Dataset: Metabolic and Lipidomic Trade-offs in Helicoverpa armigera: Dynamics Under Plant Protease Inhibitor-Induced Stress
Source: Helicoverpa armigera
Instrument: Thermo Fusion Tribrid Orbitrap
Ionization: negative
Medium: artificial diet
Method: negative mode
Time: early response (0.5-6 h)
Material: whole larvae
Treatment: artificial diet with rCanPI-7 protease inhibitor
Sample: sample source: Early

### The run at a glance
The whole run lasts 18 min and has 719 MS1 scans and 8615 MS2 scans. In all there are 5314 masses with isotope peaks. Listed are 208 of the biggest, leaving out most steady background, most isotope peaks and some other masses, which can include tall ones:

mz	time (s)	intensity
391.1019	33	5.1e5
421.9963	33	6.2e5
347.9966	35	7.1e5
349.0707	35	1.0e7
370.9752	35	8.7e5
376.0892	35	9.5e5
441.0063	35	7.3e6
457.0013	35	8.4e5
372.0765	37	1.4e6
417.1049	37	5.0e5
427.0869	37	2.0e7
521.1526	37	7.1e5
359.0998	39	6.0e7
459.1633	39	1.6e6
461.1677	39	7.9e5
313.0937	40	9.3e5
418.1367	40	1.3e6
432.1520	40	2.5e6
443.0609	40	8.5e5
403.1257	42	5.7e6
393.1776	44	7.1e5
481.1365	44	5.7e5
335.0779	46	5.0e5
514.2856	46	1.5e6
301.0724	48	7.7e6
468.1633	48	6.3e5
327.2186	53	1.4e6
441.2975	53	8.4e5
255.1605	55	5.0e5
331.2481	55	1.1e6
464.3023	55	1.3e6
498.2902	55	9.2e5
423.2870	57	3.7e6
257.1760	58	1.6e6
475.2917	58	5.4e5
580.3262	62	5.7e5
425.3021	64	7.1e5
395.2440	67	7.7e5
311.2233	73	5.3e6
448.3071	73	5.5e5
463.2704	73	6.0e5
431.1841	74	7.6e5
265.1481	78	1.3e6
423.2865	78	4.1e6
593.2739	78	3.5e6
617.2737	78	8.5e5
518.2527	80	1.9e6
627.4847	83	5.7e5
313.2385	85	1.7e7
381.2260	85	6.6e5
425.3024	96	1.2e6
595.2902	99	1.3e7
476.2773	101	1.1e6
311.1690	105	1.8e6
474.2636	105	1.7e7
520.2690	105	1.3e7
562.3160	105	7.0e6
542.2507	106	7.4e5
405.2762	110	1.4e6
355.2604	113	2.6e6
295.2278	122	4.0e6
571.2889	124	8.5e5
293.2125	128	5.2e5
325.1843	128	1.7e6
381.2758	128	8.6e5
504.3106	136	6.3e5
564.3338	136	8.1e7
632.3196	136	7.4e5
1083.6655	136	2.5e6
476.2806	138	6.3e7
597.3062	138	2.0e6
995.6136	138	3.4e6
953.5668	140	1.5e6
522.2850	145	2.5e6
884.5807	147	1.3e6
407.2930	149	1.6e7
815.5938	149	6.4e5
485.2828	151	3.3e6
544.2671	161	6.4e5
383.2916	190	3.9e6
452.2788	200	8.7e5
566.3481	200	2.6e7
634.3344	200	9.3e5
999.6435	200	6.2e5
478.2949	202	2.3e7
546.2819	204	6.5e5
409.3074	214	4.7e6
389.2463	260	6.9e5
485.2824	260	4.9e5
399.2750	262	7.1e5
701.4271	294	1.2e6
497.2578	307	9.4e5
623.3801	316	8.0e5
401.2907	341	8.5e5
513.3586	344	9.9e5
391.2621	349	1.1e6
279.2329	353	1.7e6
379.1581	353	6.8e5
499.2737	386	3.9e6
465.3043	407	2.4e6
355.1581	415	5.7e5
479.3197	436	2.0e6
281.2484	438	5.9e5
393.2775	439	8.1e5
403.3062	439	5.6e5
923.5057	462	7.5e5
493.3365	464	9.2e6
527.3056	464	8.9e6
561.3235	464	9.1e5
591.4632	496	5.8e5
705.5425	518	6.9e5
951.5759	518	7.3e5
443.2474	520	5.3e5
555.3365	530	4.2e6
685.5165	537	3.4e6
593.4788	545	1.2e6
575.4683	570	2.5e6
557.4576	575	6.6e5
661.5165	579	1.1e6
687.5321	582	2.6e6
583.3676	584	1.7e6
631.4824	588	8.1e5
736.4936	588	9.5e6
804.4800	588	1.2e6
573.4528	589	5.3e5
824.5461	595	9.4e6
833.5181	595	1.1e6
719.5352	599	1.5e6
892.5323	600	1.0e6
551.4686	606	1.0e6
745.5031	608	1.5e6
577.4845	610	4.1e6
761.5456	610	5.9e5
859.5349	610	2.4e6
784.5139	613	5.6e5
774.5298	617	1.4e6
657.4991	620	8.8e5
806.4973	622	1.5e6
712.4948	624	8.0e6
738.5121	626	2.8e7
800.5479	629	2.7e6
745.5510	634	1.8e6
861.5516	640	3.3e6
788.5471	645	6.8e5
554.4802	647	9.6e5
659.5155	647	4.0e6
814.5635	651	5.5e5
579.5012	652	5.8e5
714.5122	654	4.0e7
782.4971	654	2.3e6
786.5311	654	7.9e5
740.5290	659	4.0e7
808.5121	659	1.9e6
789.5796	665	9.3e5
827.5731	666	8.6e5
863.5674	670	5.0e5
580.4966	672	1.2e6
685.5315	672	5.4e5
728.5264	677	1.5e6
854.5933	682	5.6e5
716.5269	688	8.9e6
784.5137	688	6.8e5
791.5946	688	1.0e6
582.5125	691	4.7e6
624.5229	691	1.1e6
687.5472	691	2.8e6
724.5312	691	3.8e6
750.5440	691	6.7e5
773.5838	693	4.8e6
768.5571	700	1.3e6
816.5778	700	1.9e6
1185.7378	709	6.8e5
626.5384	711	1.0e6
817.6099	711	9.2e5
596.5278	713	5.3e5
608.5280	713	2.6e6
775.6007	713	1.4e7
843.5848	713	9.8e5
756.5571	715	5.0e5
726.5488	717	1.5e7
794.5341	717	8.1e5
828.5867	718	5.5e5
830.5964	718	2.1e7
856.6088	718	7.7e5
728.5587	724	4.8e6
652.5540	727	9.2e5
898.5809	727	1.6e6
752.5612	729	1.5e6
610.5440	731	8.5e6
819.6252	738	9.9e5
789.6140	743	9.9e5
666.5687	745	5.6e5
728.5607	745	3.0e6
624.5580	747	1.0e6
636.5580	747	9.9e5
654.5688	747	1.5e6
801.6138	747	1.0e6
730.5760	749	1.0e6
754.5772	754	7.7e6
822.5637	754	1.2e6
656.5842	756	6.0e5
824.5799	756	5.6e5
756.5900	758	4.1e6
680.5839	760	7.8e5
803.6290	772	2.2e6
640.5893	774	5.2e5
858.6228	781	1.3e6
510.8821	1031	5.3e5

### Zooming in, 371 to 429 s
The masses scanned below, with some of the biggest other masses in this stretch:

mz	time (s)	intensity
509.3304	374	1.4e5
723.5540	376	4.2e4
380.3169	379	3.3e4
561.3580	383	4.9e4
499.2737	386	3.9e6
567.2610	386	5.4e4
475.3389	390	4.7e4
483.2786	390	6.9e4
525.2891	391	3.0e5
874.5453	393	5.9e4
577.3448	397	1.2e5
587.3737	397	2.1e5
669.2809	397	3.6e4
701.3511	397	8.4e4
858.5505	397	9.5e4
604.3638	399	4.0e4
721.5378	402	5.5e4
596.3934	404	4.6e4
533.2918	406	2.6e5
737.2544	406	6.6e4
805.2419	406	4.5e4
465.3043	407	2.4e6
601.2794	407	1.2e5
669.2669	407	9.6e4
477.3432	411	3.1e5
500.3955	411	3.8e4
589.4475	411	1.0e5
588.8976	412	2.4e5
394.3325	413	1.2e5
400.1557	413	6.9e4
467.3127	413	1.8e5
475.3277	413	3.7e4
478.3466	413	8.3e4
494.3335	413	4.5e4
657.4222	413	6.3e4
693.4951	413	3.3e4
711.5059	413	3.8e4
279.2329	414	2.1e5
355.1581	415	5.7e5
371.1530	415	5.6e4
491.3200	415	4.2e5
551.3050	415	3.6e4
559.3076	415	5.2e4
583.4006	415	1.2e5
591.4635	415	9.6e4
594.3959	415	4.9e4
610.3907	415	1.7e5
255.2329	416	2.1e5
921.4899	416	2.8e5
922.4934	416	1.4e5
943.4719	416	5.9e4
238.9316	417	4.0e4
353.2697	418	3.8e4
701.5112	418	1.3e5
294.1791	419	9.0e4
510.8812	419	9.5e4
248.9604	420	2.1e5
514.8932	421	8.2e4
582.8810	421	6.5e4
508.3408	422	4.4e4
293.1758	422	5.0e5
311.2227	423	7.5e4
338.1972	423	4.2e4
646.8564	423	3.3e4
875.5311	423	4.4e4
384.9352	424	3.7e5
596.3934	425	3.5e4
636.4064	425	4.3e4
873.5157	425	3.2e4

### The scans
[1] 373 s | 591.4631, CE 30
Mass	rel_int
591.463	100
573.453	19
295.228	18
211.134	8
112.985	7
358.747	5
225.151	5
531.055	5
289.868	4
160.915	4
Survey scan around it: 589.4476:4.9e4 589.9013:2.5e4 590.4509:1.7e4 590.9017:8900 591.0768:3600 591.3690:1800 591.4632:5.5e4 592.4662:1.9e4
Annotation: Ion formula probably C36H63O6-. A better scan would help confirm this.
Assigned peaks:
- m/z 211.134 C12H19O3-
- m/z 225.151 C13H21O3-
- m/z 295.228 C18H31O3-
- m/z 573.453 C36H61O5- loss of H2O
- m/z 591.463 C36H63O6- (precursor)

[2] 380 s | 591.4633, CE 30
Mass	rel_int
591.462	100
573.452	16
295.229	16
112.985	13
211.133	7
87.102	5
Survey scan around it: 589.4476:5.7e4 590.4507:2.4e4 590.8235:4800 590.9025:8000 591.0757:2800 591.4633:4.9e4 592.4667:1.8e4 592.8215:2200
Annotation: Ion formula probably C36H63O6-. A better scan would help confirm this.
Assigned peaks:
- m/z 211.133 C12H19O3-
- m/z 295.229 C18H31O3-
- m/z 573.452 C36H61O5- loss of H2O
- m/z 591.462 C36H63O6- (precursor)

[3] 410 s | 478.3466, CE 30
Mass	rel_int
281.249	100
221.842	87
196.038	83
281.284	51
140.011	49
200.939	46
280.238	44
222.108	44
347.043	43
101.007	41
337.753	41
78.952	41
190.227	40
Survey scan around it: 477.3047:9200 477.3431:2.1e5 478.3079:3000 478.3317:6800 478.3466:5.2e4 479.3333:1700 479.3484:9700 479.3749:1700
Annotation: Ion formula probably C25H49O8-. The selected precursor is its M+1 isotope peak.

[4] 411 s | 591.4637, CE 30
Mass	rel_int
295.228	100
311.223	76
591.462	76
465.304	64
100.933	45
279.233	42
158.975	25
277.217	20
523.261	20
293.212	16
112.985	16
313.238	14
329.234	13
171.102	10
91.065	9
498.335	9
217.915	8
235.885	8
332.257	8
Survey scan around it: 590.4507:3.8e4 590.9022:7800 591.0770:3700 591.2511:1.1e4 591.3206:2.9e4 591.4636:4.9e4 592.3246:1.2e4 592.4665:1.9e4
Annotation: The ion is C36H63O6-. Likely class: Fatty Acyls.
Assigned peaks:
- m/z 171.102 C9H15O3-
- m/z 277.217 C18H29O2-
- m/z 279.233 C18H31O2-
- m/z 293.212 C18H29O3-
- m/z 295.228 C18H31O3-
- m/z 311.223 C18H31O4-
- m/z 313.238 C18H33O4-
- m/z 329.234 C18H33O5-
- m/z 591.462 C36H63O6- (precursor)

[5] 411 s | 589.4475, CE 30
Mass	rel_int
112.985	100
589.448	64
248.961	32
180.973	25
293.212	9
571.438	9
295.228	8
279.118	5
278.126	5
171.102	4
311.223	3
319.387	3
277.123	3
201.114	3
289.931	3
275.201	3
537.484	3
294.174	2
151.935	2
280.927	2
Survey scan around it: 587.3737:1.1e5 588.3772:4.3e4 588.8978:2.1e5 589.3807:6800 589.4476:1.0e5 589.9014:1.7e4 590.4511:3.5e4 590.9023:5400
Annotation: Ion formula probably C36H61O6-. This ion alone may not settle the call. Some main peaks are unassigned, so the spectrum may be mixed. The spectrum may be mixed.

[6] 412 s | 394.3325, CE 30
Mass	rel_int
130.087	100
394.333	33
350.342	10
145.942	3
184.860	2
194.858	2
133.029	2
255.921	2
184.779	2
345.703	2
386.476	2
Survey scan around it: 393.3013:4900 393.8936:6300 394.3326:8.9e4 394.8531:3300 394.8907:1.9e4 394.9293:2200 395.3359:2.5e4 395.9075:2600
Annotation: C24H44NO3-; most likely C24H45NO3 as [M-H]-. No structure assigned. Likely class: Carboxylic acids and derivatives.
Assigned peaks:
- m/z 130.087 C6H12NO2-
- m/z 350.342 C23H44NO- loss of CO2
- m/z 394.333 C24H44NO3- (precursor)

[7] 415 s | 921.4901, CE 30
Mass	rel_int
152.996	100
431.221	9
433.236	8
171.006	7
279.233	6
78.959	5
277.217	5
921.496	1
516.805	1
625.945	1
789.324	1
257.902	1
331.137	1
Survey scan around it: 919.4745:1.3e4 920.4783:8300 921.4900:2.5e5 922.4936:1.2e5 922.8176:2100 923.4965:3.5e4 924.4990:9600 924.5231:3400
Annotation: Tentatively CCC=CC=CC=CCCCCCCCCCC(=O)OCC(O)COP(=O)(O)OCC(O)COP(=O)(O)OCC(O)COC(=O)CCCCCCCCC=CC=CCCCCC or a related isomer (C45H80O15P2, [M-H]-). Likely class: Glycerophospholipids.
Ranked candidates for C45H80O15P2 [M-H]-:
- 0.42 CCC=CC=CC=CCCCCCCCCCC(=O)OCC(O)COP(=O)(O)OCC(O)COP(=O)(O)OCC(O)COC(=O)CCCCCCCCC=CC=CCCCCC
- 0.58 something else
Assigned peaks:
- m/z 78.959 O3P-
- m/z 152.996 C3H6O5P-
- m/z 171.006 C3H8O6P-
- m/z 277.217 C18H29O2-
- m/z 279.233 C18H31O2-
- m/z 921.496 C45H79O15P2- (precursor)

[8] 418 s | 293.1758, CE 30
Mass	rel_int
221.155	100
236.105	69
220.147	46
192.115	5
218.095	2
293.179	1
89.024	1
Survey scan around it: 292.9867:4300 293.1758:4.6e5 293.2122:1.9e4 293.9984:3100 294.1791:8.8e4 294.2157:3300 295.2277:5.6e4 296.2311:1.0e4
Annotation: Candidate ion formulas, none certain: C17H25O4- 0.90. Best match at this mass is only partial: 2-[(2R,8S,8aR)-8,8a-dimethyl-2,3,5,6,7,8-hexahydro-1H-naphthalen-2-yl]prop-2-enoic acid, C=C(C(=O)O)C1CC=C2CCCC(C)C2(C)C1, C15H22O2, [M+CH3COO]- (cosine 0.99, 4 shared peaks).

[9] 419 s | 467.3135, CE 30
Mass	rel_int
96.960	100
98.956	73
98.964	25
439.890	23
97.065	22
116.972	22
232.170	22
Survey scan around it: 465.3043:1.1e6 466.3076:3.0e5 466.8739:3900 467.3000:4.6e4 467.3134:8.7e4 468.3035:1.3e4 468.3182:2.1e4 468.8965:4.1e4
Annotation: The ion is C27H45O4S-. The selected precursor is its M+2 isotope peak.

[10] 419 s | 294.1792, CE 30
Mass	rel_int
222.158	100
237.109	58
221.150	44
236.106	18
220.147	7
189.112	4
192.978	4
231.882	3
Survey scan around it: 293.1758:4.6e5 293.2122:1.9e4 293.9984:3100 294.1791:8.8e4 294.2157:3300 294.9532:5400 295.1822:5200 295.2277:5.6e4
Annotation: The ion is C17H25O4-. The selected precursor is its M+1 isotope peak.

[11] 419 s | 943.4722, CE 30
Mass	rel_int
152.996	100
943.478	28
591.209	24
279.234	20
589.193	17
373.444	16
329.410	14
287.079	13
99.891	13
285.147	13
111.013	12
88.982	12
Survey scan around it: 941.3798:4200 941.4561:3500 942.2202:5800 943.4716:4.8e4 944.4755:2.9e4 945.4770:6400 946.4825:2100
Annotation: Appears at about the same time as scan 7, and the two masses fit one molecule, C45H80O15P2, as [M-H]- there and [M+Na-2H]- here. Tentatively CCC=CC=CC=CCCCCCCCCCC(=O)OCC(O)COP(=O)(O)OCC(O)COP(=O)(O)OCC(O)COC(=O)CCCCCCCCC=CC=CCCCCC or a related isomer (C45H80O15P2, [M+Na-2H]-). Likely class: Glycerophospholipids. This ion alone may not settle the call.
Assigned peaks:
- m/z 279.234 C18H31O2-
- m/z 287.079 C7H22NaO6P2-
- m/z 943.478 C45H78NaO15P2- (precursor)

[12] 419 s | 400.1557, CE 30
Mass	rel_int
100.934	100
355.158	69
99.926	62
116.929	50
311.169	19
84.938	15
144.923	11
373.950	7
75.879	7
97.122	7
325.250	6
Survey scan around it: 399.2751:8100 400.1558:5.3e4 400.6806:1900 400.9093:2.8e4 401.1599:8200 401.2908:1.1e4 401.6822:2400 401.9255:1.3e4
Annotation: Likely metal adduct ion.

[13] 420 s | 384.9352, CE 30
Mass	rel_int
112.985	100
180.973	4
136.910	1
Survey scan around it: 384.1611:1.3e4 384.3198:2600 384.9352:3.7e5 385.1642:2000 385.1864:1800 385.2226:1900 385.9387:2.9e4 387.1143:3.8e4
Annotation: Likely salt cluster ion: C6O6F9Na2-.

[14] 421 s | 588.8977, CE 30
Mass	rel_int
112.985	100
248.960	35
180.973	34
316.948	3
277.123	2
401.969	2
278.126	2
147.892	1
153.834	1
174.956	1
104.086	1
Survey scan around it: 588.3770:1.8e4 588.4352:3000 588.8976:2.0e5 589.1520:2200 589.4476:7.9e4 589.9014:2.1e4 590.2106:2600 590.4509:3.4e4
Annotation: Likely inorganic or metal-containing ion.

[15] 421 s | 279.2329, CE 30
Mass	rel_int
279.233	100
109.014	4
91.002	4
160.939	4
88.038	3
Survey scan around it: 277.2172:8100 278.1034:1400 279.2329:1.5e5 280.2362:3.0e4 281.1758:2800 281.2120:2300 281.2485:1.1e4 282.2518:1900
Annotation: Ion formula probably C18H31O2-. May be an in-source fragment.

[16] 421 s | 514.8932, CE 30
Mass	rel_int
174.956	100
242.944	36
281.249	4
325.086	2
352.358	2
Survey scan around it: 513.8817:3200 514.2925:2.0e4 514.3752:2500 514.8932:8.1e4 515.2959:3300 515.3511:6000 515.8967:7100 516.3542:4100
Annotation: Likely inorganic or metal-containing ion. A better scan would help confirm this.

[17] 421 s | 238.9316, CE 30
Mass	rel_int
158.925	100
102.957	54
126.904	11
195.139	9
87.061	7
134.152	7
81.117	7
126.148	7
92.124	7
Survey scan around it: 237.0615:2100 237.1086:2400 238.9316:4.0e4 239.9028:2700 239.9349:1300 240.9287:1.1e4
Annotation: Likely inorganic or metal-containing ion. A better scan would help confirm this.

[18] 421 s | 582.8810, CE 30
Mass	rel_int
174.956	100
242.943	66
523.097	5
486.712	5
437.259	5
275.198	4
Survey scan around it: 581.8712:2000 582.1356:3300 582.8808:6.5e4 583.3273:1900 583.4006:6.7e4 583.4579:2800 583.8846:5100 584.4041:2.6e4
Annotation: Likely inorganic or metal-containing ion. The spectrum may be mixed.

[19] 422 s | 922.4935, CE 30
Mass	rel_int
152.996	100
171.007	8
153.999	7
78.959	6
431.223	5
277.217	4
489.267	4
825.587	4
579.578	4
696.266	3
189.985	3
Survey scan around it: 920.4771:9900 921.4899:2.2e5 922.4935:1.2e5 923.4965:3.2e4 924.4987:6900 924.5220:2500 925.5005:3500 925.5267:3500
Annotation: Tentatively CCC=CC=CC=CCCCCCCCCCC(=O)OCC(O)COP(=O)(O)OCC(O)COP(=O)(O)OCC(O)COC(=O)CCCCCCCCC=CC=CCCCCC or a related isomer (C45H80O15P2, [M-H]-). Likely class: Glycerophospholipids. The selected precursor is its M+1 isotope peak.

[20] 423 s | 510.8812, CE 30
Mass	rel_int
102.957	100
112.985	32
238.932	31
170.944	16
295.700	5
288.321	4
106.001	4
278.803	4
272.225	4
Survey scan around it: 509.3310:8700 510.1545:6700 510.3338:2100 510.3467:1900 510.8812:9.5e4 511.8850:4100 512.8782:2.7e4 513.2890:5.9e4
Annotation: Likely inorganic or metal-containing ion.

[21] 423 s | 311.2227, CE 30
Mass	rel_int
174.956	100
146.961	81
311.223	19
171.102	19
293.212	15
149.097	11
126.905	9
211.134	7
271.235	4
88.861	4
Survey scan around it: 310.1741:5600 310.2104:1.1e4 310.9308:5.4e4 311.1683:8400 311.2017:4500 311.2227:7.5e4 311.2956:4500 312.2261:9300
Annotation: Ion formula probably C18H31O4-. May be an in-source fragment. Some main peaks are unassigned, so the spectrum may be mixed. The spectrum may be mixed.

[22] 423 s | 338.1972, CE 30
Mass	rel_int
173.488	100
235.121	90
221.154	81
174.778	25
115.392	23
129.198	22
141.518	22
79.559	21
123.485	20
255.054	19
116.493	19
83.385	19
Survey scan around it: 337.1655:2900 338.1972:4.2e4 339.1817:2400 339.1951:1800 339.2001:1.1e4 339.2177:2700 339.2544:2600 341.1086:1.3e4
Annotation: Ion formula probably C18H28NO5-. A better scan would help confirm this. Some main peaks are unassigned, so the spectrum may be mixed.

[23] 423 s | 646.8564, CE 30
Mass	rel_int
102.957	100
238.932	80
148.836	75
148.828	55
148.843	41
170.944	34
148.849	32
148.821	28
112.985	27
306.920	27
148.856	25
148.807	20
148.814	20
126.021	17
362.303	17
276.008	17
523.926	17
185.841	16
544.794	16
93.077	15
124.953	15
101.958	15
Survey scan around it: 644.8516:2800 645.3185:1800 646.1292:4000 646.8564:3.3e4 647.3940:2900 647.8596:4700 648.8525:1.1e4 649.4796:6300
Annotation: Likely inorganic or metal-containing ion.

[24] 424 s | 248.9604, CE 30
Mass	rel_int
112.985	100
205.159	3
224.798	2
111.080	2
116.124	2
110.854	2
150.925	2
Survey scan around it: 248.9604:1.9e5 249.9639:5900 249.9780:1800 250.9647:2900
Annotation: Likely inorganic or metal-containing ion.

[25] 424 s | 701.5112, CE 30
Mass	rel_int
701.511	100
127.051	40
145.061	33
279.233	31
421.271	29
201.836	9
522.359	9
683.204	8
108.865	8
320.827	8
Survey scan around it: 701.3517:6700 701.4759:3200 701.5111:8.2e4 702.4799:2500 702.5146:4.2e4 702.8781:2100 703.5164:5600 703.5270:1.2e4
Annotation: Ion formula probably C41H69N2O7-.
Assigned peaks:
- m/z 127.051 C5H7N2O2-
- m/z 145.061 C5H9N2O3-
- m/z 279.233 C18H31O2-
- m/z 421.271 C23H37N2O5-
- m/z 522.359 C30H50O7-•
- m/z 701.511 C41H69N2O7- (precursor)

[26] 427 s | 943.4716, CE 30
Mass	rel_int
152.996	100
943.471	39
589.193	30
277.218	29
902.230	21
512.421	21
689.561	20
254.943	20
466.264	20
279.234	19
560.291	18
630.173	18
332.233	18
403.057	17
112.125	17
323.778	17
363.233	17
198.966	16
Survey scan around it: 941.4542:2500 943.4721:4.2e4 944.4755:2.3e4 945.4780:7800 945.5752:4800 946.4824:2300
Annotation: Elutes with scan 7, and the two masses fit one molecule, C45H80O15P2, as [M-H]- there and [M+Na-2H]- here. Tentatively CCC=CC=CC=CCCCCCCCCCC(=O)OCC(O)COP(=O)(O)OCC(O)COP(=O)(O)OCC(O)COC(=O)CCCCCCCCC=CC=CCCCCC or a related isomer (C45H80O15P2, [M+Na-2H]-). Likely class: Glycerophospholipids. This ion alone may not settle the call.
Assigned peaks:
- m/z 198.966 C3H4O8P-
- m/z 254.943 C3H6NaO8P2-
- m/z 277.218 C18H29O2-
- m/z 279.234 C18H31O2-
- m/z 943.471 C45H78NaO15P2- (precursor)

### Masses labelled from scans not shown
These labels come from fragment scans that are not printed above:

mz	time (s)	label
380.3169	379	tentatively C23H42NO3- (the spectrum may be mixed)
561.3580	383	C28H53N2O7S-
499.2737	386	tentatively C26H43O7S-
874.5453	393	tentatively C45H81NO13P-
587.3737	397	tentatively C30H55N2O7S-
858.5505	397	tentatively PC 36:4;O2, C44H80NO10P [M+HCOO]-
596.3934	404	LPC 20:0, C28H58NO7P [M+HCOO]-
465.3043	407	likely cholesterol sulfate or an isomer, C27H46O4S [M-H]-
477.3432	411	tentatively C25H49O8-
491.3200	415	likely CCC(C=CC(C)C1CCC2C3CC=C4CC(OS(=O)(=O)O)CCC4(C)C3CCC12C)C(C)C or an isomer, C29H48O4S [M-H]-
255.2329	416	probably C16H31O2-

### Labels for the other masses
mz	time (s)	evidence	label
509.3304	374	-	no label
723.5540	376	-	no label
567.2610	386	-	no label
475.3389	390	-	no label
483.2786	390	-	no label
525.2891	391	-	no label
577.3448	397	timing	probably [M+Cl]- of the molecule that gives 587.3737 (tentatively C29H54N2O5S)
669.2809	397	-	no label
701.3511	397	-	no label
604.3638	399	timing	probably [M+NO3]- of the molecule that gives 587.3737 (tentatively C29H54N2O5S)
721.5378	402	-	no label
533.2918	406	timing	probably [M-H+HCOONa]- of the molecule that gives 465.3043 (likely cholesterol sulfate or an isomer)
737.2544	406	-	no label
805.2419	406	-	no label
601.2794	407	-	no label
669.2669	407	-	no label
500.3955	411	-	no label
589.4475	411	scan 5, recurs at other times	tentatively C36H61O6- (the spectrum may be mixed) (perhaps background, or a peak's tail)
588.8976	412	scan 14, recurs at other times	probably an inorganic or metal-containing ion (perhaps background, or a peak's tail)
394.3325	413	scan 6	probably C24H45NO3 [M-H]-
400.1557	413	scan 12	probably a metal adduct ion
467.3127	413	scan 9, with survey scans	probably an isotope peak of 465.3043
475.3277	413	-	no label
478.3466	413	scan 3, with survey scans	probably an isotope peak of 477.3432
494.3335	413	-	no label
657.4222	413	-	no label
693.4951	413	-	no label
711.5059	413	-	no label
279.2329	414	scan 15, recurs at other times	tentatively C18H31O2- (perhaps background, or a peak's tail)
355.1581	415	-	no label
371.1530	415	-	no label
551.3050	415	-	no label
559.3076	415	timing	probably [M-H+HCOONa]- of the molecule that gives 491.3200 (C29H48O4S)
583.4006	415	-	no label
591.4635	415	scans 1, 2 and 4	tentatively C36H63O6-
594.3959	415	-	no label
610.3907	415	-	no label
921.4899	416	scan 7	tentatively CCC=CC=CC=CCCCCCCCCCC(=O)OCC(O)COP(=O)(O)OCC(O)COP(=O)(O)OCC(O)COC(=O)CCCCCCCCC=CC=CCCCCC or an isomer, C45H80O15P2 [M-H]-
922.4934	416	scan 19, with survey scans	probably an isotope peak of 921.4899
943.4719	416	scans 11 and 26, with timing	probably [M+Na-2H]- of the molecule that gives 921.4899 (C45H80O15P2)
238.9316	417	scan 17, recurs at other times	probably an inorganic or metal-containing ion (perhaps background, or a peak's tail)
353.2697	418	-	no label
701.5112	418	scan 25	tentatively C41H69N2O7-
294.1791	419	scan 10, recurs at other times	perhaps an isotope peak of C17H25O4- (perhaps background, or a peak's tail)
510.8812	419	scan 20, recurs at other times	probably an inorganic or metal-containing ion (perhaps background, or a peak's tail)
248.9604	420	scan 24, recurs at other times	probably an inorganic or metal-containing ion (perhaps background, or a peak's tail)
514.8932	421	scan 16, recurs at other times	probably an inorganic or metal-containing ion (perhaps background, or a peak's tail)
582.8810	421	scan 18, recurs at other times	probably an inorganic or metal-containing ion (perhaps background, or a peak's tail)
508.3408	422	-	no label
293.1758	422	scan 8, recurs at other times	no label (perhaps background, or a peak's tail)
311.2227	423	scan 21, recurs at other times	tentatively C18H31O4- (the spectrum may be mixed) (perhaps background, or a peak's tail)
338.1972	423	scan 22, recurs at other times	tentatively C18H28NO5- (the spectrum may be mixed) (perhaps background, or a peak's tail)
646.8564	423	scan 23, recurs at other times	probably an inorganic or metal-containing ion (perhaps background, or a peak's tail)
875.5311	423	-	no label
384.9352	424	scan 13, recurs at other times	probably a salt cluster ion (perhaps background, or a peak's tail)
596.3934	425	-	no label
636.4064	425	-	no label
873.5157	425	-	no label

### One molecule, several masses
- At 397 s, 3 masses probably come from one molecule, C29H54N2O5S: 587.3737 [M+HCOO]-, 577.3448 [M+Cl]- and 604.3638 [M+NO3]-.
- At 407 s, 2 masses probably come from one molecule, likely cholesterol sulfate or an isomer (C27H46O4S): 465.3043 [M-H]- and 533.2918 [M-H+HCOONa]-.
- At 415 s, 2 masses probably come from one molecule, likely CCC(C=CC(C)C1CCC2C3CC=C4CC(OS(=O)(=O)O)CCC4(C)C3CCC12C)C(C)C or an isomer (C29H48O4S): 491.3200 [M-H]- and 559.3076 [M-H+HCOONa]-.
- At 416 s, 2 masses probably come from one molecule, tentatively CCC=CC=CC=CCCCCCCCCCC(=O)OCC(O)COP(=O)(O)OCC(O)COP(=O)(O)OCC(O)COC(=O)CCCCCCCCC=CC=CCCCCC or an isomer (C45H80O15P2): 921.4899 [M-H]- and 943.4719 [M+Na-2H]-.